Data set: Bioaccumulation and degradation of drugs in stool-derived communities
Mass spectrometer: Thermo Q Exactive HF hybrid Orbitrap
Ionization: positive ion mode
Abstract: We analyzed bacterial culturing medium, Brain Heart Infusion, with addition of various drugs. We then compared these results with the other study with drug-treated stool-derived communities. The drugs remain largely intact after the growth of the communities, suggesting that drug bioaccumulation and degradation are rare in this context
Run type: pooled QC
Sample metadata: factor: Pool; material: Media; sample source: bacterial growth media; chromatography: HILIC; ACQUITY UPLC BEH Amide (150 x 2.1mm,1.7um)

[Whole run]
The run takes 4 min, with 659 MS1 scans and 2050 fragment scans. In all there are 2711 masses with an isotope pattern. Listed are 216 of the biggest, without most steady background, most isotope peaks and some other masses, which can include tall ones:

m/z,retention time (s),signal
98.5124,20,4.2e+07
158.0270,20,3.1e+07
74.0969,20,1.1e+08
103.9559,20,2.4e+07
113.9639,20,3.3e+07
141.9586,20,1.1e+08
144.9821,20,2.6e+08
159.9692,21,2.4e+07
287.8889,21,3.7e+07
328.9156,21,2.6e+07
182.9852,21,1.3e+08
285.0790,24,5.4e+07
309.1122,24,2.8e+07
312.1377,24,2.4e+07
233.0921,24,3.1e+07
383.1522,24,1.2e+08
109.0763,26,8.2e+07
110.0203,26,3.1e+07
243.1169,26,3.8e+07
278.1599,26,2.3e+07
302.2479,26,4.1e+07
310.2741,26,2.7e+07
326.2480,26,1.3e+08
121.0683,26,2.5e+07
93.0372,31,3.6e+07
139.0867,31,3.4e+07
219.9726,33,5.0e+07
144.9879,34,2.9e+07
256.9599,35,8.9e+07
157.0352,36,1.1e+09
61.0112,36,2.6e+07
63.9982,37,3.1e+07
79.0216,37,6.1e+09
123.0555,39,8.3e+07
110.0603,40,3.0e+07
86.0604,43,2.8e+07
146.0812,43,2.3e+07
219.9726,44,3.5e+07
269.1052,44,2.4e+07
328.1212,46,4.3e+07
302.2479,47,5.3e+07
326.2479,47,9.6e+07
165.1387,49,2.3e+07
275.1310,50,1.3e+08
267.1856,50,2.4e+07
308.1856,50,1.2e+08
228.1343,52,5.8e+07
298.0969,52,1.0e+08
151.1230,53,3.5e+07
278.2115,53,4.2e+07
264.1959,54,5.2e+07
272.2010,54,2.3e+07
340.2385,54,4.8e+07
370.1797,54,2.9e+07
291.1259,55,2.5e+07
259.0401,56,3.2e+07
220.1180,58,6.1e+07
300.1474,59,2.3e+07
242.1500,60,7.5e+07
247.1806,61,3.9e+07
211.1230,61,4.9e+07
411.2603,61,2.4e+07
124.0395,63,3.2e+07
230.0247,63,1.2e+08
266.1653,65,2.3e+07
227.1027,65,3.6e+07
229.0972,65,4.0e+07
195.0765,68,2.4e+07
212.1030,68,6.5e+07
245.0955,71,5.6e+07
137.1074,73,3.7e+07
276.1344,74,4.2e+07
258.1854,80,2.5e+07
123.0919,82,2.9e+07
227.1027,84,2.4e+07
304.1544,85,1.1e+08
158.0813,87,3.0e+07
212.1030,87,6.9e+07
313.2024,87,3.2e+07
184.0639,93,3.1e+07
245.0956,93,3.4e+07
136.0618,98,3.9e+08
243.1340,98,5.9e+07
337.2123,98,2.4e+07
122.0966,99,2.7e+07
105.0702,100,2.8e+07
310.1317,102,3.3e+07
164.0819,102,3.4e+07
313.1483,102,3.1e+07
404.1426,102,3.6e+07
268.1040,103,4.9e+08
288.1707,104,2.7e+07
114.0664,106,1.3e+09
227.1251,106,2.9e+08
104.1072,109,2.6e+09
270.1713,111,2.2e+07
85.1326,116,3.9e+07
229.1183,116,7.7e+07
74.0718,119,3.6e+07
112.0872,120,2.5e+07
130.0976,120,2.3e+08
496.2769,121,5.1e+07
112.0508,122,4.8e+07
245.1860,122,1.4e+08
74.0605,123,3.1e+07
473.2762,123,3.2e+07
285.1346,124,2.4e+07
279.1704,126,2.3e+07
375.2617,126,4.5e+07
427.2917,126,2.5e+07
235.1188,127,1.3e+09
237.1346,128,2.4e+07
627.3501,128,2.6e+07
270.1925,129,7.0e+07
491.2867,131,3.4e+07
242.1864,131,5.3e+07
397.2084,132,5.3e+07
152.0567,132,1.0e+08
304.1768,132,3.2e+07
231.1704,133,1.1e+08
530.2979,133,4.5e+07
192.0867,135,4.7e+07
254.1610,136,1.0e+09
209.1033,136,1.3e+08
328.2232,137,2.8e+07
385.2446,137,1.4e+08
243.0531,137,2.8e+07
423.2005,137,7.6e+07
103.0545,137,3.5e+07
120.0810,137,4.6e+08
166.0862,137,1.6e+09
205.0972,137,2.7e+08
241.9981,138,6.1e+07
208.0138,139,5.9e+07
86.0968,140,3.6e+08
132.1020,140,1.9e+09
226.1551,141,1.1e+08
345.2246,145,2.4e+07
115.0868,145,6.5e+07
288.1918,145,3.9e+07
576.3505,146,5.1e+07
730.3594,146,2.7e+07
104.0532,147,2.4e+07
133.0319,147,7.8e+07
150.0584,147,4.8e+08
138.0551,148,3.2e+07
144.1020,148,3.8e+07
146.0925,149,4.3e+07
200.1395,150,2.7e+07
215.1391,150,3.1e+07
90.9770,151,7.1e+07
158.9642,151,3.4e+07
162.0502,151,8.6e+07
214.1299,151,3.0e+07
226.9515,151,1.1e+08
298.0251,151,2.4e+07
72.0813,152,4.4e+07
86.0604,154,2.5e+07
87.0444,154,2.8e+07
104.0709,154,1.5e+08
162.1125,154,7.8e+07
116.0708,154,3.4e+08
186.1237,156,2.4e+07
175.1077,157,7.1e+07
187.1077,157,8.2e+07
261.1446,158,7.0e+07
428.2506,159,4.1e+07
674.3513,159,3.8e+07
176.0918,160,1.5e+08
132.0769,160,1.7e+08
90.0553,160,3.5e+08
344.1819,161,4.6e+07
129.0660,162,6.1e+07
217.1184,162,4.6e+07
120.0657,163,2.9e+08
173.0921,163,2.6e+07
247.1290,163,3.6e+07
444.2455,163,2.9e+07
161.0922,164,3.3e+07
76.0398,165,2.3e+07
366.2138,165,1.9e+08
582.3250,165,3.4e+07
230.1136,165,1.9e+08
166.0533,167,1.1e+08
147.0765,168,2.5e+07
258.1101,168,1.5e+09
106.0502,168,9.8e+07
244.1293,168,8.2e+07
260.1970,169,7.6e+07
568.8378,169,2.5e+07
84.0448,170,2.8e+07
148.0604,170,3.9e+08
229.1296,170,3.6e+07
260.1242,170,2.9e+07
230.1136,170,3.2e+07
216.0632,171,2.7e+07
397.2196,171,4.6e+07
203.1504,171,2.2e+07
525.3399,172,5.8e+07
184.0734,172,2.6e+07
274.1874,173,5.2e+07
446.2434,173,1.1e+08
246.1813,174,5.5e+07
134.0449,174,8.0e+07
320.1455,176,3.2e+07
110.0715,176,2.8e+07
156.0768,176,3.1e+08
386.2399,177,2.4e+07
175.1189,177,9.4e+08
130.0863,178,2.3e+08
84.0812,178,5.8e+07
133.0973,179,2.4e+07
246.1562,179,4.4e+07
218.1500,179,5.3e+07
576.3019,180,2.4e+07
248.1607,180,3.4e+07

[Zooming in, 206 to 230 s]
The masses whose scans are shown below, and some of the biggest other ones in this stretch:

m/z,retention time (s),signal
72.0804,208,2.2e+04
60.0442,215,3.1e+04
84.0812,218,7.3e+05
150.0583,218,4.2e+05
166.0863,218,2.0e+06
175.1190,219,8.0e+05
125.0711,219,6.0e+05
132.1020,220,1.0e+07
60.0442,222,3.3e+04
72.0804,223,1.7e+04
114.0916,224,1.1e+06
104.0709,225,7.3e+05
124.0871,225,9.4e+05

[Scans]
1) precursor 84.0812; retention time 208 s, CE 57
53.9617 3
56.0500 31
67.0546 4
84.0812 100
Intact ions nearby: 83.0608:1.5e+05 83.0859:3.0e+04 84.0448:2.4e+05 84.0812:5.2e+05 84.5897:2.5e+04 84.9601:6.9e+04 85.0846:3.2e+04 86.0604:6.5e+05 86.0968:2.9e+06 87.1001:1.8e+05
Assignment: The ion is C5H10N+.
Chance of each structure for C5H9N [M+H]+:
  2-Methylbutyronitrile, CCC(C)C#N: 0.26
  2-ethylidenecyclopropan-1-amine, CC=C1CC1N: 0.04
  something else: 0.70
Annotated peaks:
  56.0500 C3H6N+ loss of C2H4
  67.0546 C5H7+ loss of NH3
  84.0812 C5H10N+ precursor

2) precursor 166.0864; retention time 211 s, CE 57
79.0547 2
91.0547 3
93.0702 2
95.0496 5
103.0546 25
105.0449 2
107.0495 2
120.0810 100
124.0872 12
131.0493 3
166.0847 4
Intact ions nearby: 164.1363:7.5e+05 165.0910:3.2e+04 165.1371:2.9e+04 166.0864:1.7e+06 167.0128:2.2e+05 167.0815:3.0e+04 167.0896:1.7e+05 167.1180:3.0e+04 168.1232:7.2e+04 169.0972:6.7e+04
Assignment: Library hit: Phenylalanine; C9H11NO2; [M+H]+; OC(=O)C(N)Cc1ccccc1. Belongs to Carboxylic acids and derivatives.
Annotated peaks:
  79.0547 C6H7+ loss of C3H5NO2
  91.0547 C7H7+ loss of C2H5NO2
  93.0702 C7H9+ loss of C2H3NO2
  103.0546 C8H7+ loss of CH5NO2
  107.0495 C7H7O+ loss of C2H5NO
  120.0810 C8H10N+ loss of CH2O2
  131.0493 C9H7O+ loss of H2O + NH3
  166.0847 C9H12NO2+ precursor

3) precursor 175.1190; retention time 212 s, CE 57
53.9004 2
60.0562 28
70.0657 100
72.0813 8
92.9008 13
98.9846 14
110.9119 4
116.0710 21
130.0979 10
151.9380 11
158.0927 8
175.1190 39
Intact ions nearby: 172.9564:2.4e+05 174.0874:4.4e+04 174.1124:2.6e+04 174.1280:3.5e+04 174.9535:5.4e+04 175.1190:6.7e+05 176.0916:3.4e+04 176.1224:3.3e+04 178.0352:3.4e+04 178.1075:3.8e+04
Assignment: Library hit: Arginine; C6H14N4O2; [M+H]+; N=C(N)NCCCC(N)C(=O)O. Class: Carboxylic acids and derivatives.
Annotated peaks:
  70.0657 C4H8N+
  72.0813 C4H10N+
  116.0710 C5H10NO2+ loss of CH5N3
  130.0979 C5H12N3O+ loss of CH3NO
  158.0927 C6H12N3O2+ loss of NH3
  175.1190 C6H15N4O2+ precursor

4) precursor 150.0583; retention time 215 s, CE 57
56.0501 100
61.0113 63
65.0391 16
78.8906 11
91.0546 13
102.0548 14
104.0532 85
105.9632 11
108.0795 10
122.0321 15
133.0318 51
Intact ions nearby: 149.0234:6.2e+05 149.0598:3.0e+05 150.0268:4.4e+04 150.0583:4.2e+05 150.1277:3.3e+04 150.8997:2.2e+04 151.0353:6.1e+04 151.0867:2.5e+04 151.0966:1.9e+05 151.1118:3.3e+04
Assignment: C5H11NO2S, seen as [M+H]+. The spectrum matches Methionine, CSCCC(N)C(=O)O (MSI level 2). A positional isomer or stereoisomer could give the same spectrum. (Organic acids and derivatives / Carboxylic acids and derivatives).
Annotated peaks:
  56.0501 C3H6N+ loss of C2H6O2S
  61.0113 C2H5S+ loss of C3H7NO2
  102.0548 C4H8NO2+ loss of CH4S
  104.0532 C4H10NS+ loss of CH2O2
  133.0318 C5H9O2S+ loss of NH3

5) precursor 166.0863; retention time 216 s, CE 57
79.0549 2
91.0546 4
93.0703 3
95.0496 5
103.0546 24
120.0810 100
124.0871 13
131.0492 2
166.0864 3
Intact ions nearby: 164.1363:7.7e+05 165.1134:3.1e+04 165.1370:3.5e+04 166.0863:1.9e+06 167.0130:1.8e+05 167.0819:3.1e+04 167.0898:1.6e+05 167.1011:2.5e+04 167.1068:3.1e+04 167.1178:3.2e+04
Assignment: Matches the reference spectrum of Phenylalanine. Formula C9H11NO2, ion [M+H]+, structure NC(Cc1ccccc1)C(=O)O. Compound class: Carboxylic acids and derivatives.
Annotated peaks:
  79.0549 C6H7+ loss of C3H5NO2
  91.0546 C7H7+ loss of C2H5NO2
  93.0703 C7H9+ loss of C2H3NO2
  95.0496 C6H7O+ loss of C3H5NO
  103.0546 C8H7+ loss of CH5NO2
  120.0810 C8H10N+ loss of CH2O2
  166.0864 C9H12NO2+ precursor

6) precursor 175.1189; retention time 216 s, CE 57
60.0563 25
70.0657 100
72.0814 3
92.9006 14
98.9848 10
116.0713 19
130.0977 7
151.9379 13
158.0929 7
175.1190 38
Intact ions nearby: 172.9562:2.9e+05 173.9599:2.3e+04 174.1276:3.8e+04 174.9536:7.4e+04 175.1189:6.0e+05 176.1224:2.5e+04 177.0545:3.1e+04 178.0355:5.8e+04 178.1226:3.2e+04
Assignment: Arginine, C6H14N4O2, [M+H]+, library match (level 2). SMILES C(N)(CCCNC(=N)N)C(=O)O No standard was run, so an isomer is possible. Belongs to Carboxylic acids and derivatives.
Annotated peaks:
  70.0657 C4H8N+
  72.0814 C4H10N+
  116.0713 C5H10NO2+ loss of CH5N3
  130.0977 C5H12N3O+ loss of CH3NO
  158.0929 C6H12N3O2+ loss of NH3
  175.1190 C6H15N4O2+ precursor

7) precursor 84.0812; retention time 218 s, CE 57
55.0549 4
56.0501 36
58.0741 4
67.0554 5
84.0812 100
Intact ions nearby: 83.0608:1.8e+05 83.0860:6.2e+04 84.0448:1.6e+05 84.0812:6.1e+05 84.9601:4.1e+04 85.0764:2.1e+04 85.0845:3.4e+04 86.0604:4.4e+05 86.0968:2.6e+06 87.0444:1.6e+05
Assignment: The ion is C5H10N+.
Chance of each structure:
  Prolinol, OCC1CCCN1 as [M+H-H2O]+: 0.16
  piperidin-3-ol, OC1CCCNC1 as [M+H-H2O]+: 0.10
  Tetrahydropyridine, C1=CNCCC1 as [M+H]+: 0.05
  something else: 0.69
Annotated peaks:
  55.0549 C4H7+ loss of CH3N
  56.0501 C3H6N+ loss of C2H4
  67.0554 C5H7+ loss of NH3
  84.0812 C5H10N+ precursor

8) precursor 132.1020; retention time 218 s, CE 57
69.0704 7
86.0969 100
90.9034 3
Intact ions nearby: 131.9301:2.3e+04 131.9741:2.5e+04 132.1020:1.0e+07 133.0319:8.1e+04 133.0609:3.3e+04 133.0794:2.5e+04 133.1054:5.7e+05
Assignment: C6H14NO2+; most likely C6H13NO2 as [M+H]+. No structure assigned.
Chance of each structure for C6H13NO2 [M+H]+:
  Leucine, CC(C)CC(N)C(=O)O: 0.13
  Isoleucine, CCC(C)C(N)C(=O)O: 0.08
  something else: 0.79
Annotated peaks:
  69.0704 C5H9+ loss of CH5NO2
  86.0969 C5H12N+ loss of CH2O2

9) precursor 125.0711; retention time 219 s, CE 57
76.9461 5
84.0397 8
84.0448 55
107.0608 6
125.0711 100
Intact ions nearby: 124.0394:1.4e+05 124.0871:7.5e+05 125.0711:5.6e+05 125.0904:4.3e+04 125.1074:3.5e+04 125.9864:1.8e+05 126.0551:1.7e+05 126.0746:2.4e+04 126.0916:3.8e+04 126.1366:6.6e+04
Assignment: The ion is C6H9N2O+.
Annotated peaks:
  84.0448 C4H6NO+ loss of C2H3N
  107.0608 C6H7N2+ loss of H2O
  125.0711 C6H9N2O+ precursor

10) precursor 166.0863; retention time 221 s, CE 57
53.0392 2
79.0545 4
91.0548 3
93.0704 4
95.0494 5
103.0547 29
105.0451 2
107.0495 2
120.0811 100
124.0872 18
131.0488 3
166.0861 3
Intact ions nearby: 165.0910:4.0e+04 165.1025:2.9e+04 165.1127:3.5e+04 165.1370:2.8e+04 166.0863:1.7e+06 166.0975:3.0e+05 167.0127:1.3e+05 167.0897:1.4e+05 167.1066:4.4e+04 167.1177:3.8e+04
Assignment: [M+H]+, C9H11NO2, NC(Cc1ccccc1)C(=O)O, Phenylalanine [level 2] A positional isomer or stereoisomer could give the same spectrum. (Carboxylic acids and derivatives).
Annotated peaks:
  53.0392 C4H5+
  79.0545 C6H7+ loss of C3H5NO2
  91.0548 C7H7+ loss of C2H5NO2
  93.0704 C7H9+ loss of C2H3NO2
  95.0494 C6H7O+ loss of C3H5NO
  103.0547 C8H7+ loss of CH5NO2
  107.0495 C7H7O+ loss of C2H5NO
  120.0811 C8H10N+ loss of CH2O2
  166.0861 C9H12NO2+ precursor

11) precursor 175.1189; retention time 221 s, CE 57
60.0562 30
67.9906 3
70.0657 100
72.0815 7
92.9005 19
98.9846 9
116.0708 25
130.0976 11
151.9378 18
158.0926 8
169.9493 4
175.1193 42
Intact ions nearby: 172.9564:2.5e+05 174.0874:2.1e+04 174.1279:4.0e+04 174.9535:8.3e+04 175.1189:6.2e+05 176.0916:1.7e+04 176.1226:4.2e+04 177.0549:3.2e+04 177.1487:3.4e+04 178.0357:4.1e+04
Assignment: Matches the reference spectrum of Arginine. Formula C6H14N4O2, ion [M+H]+, structure N=C(N)NCCCC(N)C(=O)O. Compound class: Carboxylic acids and derivatives.
Annotated peaks:
  70.0657 C4H8N+
  72.0815 C4H10N+
  116.0708 C5H10NO2+ loss of CH5N3
  130.0976 C5H12N3O+ loss of CH3NO
  158.0926 C6H12N3O2+ loss of NH3
  175.1193 C6H15N4O2+ precursor

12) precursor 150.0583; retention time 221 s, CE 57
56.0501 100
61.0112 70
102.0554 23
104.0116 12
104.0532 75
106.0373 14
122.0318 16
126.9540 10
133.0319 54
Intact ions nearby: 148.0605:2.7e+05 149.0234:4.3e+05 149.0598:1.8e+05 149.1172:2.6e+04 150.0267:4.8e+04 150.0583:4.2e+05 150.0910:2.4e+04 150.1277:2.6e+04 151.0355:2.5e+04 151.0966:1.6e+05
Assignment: Methionine, C5H11NO2S, [M+H]+, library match (level 2). SMILES CSCCC(N)C(=O)O. Belongs to Organic acids and derivatives > Carboxylic acids and derivatives.
Annotated peaks:
  56.0501 C3H6N+ loss of C2H6O2S
  61.0112 C2H5S+ loss of C3H7NO2
  102.0554 C4H8NO2+ loss of CH4S
  104.0532 C4H10NS+ loss of CH2O2
  133.0319 C5H9O2S+ loss of NH3

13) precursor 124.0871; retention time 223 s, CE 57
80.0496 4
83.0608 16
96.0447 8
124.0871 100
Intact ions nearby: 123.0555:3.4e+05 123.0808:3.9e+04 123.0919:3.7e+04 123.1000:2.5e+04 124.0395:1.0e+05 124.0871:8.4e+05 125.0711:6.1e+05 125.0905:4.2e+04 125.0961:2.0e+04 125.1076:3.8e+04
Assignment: The ion is C6H10N3+.
Annotated peaks:
  80.0496 C5H6N+ loss of CH4N2
  83.0608 C4H7N2+ loss of C2H3N
  124.0871 C6H10N3+ precursor

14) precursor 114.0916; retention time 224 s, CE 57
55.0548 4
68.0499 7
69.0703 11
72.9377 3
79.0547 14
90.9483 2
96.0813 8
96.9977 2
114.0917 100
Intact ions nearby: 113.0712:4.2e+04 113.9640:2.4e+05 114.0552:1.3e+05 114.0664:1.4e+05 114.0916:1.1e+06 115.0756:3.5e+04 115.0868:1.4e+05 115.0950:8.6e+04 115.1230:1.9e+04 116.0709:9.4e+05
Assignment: The ion is C6H12NO+.
Annotated peaks:
  55.0548 C4H7+ loss of C2H5NO
  68.0499 C4H6N+ loss of C2H6O
  69.0703 C5H9+ loss of CH3NO
  79.0547 C6H7+ loss of H2O + NH3
  96.0813 C6H10N+ loss of H2O
  114.0917 C6H12NO+ precursor

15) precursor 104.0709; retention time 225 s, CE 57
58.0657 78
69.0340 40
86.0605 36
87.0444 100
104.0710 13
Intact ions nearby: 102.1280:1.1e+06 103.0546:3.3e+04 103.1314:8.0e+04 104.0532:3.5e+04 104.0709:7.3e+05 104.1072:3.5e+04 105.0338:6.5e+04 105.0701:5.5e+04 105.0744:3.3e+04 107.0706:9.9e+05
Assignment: C4H10NO2+; most likely C4H9NO2 as [M+H]+. No structure assigned.
Chance of each structure for C4H9NO2 [M+H]+:
  gamma-Aminobutyric acid, NCCCC(=O)O: 0.39
  something else: 0.61
Annotated peaks:
  58.0657 C3H8N+ loss of CH2O2
  69.0340 C4H5O+ loss of H2O + NH3
  86.0605 C4H8NO+ loss of H2O
  87.0444 C4H7O2+ loss of NH3
  104.0710 C4H10NO2+ precursor

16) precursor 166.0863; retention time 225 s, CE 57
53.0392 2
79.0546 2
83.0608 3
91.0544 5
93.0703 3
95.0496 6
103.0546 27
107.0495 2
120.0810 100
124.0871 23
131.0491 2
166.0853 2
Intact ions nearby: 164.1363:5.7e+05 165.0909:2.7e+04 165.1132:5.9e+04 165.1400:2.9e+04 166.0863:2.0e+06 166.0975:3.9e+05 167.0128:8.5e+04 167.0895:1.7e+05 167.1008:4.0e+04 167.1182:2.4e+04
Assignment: Level 2: Phenylalanine | C9H11NO2 | [M+H]+ | NC(Cc1ccccc1)C(=O)O Regioisomers cannot be ruled out by MS2. Belongs to Carboxylic acids and derivatives.
Annotated peaks:
  53.0392 C4H5+
  79.0546 C6H7+ loss of C3H5NO2
  91.0544 C7H7+ loss of C2H5NO2
  93.0703 C7H9+ loss of C2H3NO2
  95.0496 C6H7O+ loss of C3H5NO
  103.0546 C8H7+ loss of CH5NO2
  107.0495 C7H7O+ loss of C2H5NO
  120.0810 C8H10N+ loss of CH2O2
  166.0853 C9H12NO2+ precursor

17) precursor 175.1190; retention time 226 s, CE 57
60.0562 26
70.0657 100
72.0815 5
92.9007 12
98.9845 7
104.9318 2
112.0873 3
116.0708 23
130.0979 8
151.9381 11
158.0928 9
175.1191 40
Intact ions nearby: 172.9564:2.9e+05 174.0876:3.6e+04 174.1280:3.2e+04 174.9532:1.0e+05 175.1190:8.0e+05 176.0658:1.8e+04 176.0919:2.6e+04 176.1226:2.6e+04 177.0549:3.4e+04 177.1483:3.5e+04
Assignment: Arginine, C6H14N4O2, [M+H]+, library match (level 2). SMILES N=C(N)NCCCC(N)C(=O)O. Belongs to Organic acids and derivatives / Carboxylic acids and derivatives.
Annotated peaks:
  70.0657 C4H8N+
  72.0815 C4H10N+
  112.0873 C5H10N3+ loss of CH5NO2
  116.0708 C5H10NO2+ loss of CH5N3
  130.0979 C5H12N3O+ loss of CH3NO
  158.0928 C6H12N3O2+ loss of NH3
  175.1191 C6H15N4O2+ precursor

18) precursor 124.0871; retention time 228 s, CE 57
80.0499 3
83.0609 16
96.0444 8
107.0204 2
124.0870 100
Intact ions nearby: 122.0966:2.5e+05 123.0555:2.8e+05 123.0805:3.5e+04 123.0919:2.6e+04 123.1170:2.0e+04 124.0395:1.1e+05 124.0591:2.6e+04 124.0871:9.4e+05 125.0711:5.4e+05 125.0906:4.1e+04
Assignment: The ion is C6H10N3+.
Annotated peaks:
  80.0499 C5H6N+ loss of CH4N2
  83.0609 C4H7N2+ loss of C2H3N
  124.0870 C6H10N3+ precursor

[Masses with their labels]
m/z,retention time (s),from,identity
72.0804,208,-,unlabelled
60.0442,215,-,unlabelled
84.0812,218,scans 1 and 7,C5H10N+
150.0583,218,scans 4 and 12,"putatively Methionine, C5H11NO2S [M+H]+"
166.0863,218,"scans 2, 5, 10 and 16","putatively Phenylalanine, C9H11NO2 [M+H]+"
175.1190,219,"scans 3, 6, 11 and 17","putatively Arginine, C6H14N4O2 [M+H]+"
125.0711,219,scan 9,C6H9N2O+
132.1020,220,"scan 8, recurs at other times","probably C6H13NO2 [M+H]+ (perhaps background, or a peak's tail)"
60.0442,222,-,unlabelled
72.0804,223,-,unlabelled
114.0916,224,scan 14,C6H12NO+
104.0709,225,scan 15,probably C4H9NO2 [M+H]+
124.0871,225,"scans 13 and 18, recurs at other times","C6H10N3+ (perhaps background, or a peak's tail)"